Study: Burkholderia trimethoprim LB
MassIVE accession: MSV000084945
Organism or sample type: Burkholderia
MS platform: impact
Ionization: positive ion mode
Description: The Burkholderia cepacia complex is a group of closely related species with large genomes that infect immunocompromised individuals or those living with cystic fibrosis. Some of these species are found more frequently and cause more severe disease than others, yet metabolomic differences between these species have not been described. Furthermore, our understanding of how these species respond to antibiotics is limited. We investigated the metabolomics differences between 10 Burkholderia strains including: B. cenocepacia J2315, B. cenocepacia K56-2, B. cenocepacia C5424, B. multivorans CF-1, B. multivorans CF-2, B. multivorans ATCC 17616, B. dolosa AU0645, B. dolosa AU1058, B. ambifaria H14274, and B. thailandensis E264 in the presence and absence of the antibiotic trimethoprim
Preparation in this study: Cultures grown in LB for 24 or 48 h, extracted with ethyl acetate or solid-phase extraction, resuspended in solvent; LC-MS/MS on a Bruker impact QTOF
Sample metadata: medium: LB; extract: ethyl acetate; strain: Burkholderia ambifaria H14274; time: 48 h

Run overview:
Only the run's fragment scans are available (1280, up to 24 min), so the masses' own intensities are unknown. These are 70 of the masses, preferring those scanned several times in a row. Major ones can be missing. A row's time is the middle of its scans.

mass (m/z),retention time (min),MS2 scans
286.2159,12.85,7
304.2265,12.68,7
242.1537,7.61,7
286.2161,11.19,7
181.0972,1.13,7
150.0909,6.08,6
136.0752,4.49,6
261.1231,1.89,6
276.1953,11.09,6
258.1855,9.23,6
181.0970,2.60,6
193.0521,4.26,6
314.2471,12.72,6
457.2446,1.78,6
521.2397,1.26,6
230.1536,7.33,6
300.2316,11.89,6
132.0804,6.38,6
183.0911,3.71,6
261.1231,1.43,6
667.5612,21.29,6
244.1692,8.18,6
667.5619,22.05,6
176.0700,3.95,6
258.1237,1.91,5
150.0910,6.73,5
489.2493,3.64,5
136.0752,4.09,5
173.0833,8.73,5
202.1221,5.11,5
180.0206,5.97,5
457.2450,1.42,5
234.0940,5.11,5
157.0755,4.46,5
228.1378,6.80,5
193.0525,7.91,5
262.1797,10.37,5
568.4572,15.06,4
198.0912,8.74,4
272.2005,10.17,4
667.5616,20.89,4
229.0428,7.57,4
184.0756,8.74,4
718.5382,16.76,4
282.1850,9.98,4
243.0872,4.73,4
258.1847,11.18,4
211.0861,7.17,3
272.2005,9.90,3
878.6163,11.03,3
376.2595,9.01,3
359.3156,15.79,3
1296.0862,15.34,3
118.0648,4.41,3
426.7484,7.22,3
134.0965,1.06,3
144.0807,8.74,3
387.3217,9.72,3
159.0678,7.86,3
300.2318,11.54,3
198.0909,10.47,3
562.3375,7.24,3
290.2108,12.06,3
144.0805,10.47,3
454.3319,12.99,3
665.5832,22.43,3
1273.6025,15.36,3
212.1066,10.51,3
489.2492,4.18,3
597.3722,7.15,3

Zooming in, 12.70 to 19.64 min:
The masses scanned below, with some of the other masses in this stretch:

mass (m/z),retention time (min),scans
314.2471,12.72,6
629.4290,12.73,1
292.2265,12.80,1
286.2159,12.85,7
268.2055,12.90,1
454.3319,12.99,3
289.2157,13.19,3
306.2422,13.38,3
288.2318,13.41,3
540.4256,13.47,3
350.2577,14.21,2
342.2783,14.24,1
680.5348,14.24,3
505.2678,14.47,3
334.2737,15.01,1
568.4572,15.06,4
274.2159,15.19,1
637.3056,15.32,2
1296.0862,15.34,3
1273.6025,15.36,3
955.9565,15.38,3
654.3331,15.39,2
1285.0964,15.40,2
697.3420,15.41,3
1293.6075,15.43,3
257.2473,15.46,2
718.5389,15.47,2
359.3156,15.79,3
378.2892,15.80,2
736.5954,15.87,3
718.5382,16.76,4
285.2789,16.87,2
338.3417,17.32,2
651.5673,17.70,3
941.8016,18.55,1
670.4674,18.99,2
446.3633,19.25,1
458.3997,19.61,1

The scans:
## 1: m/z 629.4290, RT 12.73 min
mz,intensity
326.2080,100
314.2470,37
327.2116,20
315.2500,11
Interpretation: Composition C38H58N2NaO4+; not identified further.
Fragment ions: 314.2470 C21H32NO+; 326.2080 C19H29NNaO2+

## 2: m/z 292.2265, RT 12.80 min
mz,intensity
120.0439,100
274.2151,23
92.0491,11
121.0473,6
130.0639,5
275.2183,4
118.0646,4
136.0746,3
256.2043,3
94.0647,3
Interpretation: Likely formula C18H29NO2 ([M+H]+, ion C18H30NO2+). Likely class: Organooxygen compounds.
Candidates for C18H29NO2 [M+H]+, with the chance of each: CCCCCCCCCC(O)CC(=O)c1ccccc1N (in silico) 0.20; not listed 0.80
Fragment ions: 92.0491 C6H6N+; 120.0439 C7H6NO+; 130.0639 C9H8N+; 274.2151 C18H28NO+ (H2O lost)

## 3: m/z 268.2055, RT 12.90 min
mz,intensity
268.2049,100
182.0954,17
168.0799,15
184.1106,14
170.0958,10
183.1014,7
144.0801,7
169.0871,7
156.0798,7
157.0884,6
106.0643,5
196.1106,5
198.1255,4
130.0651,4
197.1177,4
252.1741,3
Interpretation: Composition C19H26N+; not identified further.
Fragment ions: 106.0643 C7H8N+; 130.0651 C9H8N+; 144.0801 C10H10N+; 156.0798 C11H10N+; 157.0884 C11H11N+•; 168.0799 C12H10N+; 170.0958 C12H12N+ (C7H14 lost); 182.0954 C13H12N+ (C6H14 lost); 184.1106 C13H14N+ (C6H12 lost); 196.1106 C14H14N+ (C5H12 lost); 252.1741 C18H22N+ (CH4 lost); 268.2049 C19H26N+ (precursor)

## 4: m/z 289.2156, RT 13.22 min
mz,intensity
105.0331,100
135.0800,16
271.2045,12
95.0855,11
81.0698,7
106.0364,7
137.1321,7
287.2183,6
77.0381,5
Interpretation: Likely formula C19H28O2 ([M+H]+, ion C19H29O2+).
Candidates for C19H28O2 [M+H]+, with the chance of each: 2-methyl-1-phenyldodecane-1,3-dione, CCCCCCCCCC(=O)C(C)C(=O)c1ccccc1 0.10; not listed 0.90
Fragment ions: 77.0381 C6H5+; 81.0698 C6H9+; 95.0855 C7H11+; 105.0331 C7H5O+; 135.0800 C9H11O+; 137.1321 C10H17+; 271.2045 C19H27O+ (H2O lost)

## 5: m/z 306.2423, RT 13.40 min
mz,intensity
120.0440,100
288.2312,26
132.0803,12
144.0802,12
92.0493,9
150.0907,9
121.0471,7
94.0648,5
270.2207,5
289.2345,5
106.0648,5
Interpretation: Composition C19H32NO2+; not identified further.
Fragment ions: 92.0493 C6H6N+; 94.0648 C6H8N+; 106.0648 C7H8N+; 120.0440 C7H6NO+; 132.0803 C9H10N+; 144.0802 C10H10N+; 150.0907 C9H12NO+; 270.2207 C19H28N+ (2 H2O lost); 288.2312 C19H30NO+ (H2O lost)

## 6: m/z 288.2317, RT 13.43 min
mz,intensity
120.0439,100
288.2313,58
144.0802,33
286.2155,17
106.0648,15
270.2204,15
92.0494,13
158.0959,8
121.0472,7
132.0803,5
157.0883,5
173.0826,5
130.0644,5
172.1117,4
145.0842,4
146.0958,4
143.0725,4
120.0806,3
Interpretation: Composition C19H30NO+; not identified further.
Fragment ions: 92.0494 C6H6N+; 106.0648 C7H8N+; 120.0439 C7H6NO+; 130.0644 C9H8N+; 132.0803 C9H10N+; 144.0802 C10H10N+; 158.0959 C11H12N+; 172.1117 C12H14N+; 270.2204 C19H28N+ (H2O lost); 288.2313 C19H30NO+ (precursor)

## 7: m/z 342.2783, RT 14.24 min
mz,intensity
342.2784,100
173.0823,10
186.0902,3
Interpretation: [M+H]+ of C23H35NO; a weak lead is Dihydroevocarpine, CCCCCCCCCCCCCc1cc(=O)c2ccccc2n1C or something close to it.
Candidates for C23H35NO [M+H]+, with the chance of each: Dihydroevocarpine, CCCCCCCCCCCCCc1cc(=O)c2ccccc2n1C 0.37; not listed 0.63
Fragment ions: 173.0823 C11H11NO+•; 186.0902 C12H12NO+; 342.2784 C23H36NO+ (precursor)

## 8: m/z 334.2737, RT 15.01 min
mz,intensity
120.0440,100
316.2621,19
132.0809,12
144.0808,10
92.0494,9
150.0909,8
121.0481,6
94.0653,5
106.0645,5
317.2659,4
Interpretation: Likely formula C21H35NO2 ([M+H]+, ion C21H36NO2+).
Fragment ions: 92.0494 C6H6N+; 94.0653 C6H8N+; 106.0645 C7H8N+; 120.0440 C7H6NO+; 132.0809 C9H10N+; 144.0808 C10H10N+; 150.0909 C9H12NO+; 316.2621 C21H34NO+ (H2O lost)

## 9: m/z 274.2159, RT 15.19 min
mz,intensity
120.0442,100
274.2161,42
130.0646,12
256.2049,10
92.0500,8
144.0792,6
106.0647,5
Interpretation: Composition C18H28NO+; not identified further.
Fragment ions: 92.0500 C6H6N+; 106.0647 C7H8N+; 120.0442 C7H6NO+; 130.0646 C9H8N+; 256.2049 C18H26N+ (H2O lost); 274.2161 C18H28NO+ (precursor)

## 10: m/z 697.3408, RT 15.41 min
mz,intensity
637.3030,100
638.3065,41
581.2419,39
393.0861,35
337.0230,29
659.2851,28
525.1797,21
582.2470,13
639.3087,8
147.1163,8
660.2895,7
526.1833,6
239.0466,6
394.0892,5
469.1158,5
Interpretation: Formula C38H42F2N8O3 ([M+H]+), rings plus double bonds: 21. No structure assigned.
Fragment ions: 147.1163 C11H15+; 393.0861 C17H10FN8O3+; 469.1158 C23H14FN8O3+; 525.1797 C27H22FN8O3+; 581.2419 C31H30FN8O3+; 637.3030 C35H38FN8O3+ (C3H5F lost)

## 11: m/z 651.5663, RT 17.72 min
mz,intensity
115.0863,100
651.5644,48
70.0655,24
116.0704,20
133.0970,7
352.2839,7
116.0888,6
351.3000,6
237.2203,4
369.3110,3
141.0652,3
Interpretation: [M+H]+ of C39H74N2O5; a weak lead is CCCCCCCCC=CCCCCCCCCCCCC(=O)OC(CCCCC)CCCCCC(=O)NC(CCCN)C(=O)O or something close to it. Likely class: Carboxylic acids and derivatives.
Fragment ions: 70.0655 C4H8N+; 115.0863 C5H11N2O+; 116.0704 C5H10NO2+; 133.0970 C5H13N2O2+; 351.3000 C21H39N2O2+; 352.2839 C21H38NO3+; 651.5644 C39H75N2O5+ (precursor)

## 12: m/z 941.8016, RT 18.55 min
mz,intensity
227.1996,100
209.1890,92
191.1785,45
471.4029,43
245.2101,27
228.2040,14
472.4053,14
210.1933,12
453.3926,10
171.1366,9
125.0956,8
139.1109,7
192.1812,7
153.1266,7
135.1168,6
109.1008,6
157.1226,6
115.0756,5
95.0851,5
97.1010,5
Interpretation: Small ions: 157.1226 C9H17O2+, 135.1168 C10H15+, 115.0756 C6H11O2+, 109.1008 C8H13+.

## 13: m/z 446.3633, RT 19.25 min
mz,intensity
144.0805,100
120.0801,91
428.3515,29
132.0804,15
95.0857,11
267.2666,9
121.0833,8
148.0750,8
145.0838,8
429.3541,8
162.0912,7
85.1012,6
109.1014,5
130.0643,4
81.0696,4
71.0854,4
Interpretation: Likely formula C28H47NO3 ([M+H]+, ion C28H48NO3+).
Fragment ions: 81.0696 C6H9+; 85.1012 C6H13+; 95.0857 C7H11+; 109.1014 C8H13+; 120.0801 C8H10N+; 130.0643 C9H8N+; 132.0804 C9H10N+; 144.0805 C10H10N+; 148.0750 C9H10NO+; 162.0912 C10H12NO+; 267.2666 C18H35O+; 428.3515 C28H46NO2+ (H2O lost)

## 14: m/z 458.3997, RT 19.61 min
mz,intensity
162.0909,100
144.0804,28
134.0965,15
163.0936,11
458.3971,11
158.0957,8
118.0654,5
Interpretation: Tentative formulas, best first: C30H52NO2+ 0.77. The first would be C30H51NO2 as [M+H]+. Under C30H52NO2+: fragments: 162.0909 C10H12NO+, 158.0957 C11H12N+, 144.0804 C10H10N+, 134.0965 C9H12N+, 118.0654 C8H8N+.

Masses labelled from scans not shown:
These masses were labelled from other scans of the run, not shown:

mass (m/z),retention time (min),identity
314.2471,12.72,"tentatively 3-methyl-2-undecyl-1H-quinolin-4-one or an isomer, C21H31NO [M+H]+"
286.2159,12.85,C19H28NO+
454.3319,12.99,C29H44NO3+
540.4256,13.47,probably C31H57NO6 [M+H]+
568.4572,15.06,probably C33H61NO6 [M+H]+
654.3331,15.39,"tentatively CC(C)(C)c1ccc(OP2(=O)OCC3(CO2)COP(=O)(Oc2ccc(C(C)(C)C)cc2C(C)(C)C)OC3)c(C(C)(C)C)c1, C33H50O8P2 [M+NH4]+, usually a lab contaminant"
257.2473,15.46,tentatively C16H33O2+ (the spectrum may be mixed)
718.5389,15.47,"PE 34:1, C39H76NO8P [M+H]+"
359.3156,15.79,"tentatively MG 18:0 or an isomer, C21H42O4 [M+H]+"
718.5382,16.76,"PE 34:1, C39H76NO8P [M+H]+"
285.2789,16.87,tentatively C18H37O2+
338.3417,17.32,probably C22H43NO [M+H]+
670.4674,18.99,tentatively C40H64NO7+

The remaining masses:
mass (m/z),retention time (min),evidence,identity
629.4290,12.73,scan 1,C38H58N2NaO4+
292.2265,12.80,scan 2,probably C18H29NO2 [M+H]+
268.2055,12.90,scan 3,C19H26N+
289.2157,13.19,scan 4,probably C19H28O2 [M+H]+
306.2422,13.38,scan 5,C19H32NO2+
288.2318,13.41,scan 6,C19H30NO+
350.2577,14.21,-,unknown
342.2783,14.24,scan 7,"tentatively Dihydroevocarpine or an isomer, C23H35NO [M+H]+"
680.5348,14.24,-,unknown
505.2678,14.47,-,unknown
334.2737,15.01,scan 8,probably C21H35NO2 [M+H]+
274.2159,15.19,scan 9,C18H28NO+
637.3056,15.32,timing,"probably [M+H]+ of the molecule that gives 654.3331 (C33H50O8P2), usually a lab contaminant"
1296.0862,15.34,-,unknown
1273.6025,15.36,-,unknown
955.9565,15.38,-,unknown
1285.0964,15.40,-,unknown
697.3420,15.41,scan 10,probably C38H42F2N8O3 [M+H]+
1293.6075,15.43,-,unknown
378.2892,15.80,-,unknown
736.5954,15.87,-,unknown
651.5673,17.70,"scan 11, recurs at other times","tentatively CCCCCCCCC=CCCCCCCCCCCCC(=O)OC(CCCCC)CCCCCC(=O)NC(CCCN)C(=O)O or an isomer, C39H74N2O5 [M+H]+ (perhaps background, or a peak's tail)"
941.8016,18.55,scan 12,unknown
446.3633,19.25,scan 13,probably C28H47NO3 [M+H]+
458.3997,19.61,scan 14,unknown

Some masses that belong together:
- At 15.39 min, 2 masses probably come from one molecule, tentatively CC(C)(C)c1ccc(OP2(=O)OCC3(CO2)COP(=O)(Oc2ccc(C(C)(C)C)cc2C(C)(C)C)OC3)c(C(C)(C)C)c1 (C33H50O8P2), usually a lab contaminant: 654.3331 [M+NH4]+ and 637.3056 [M+H]+.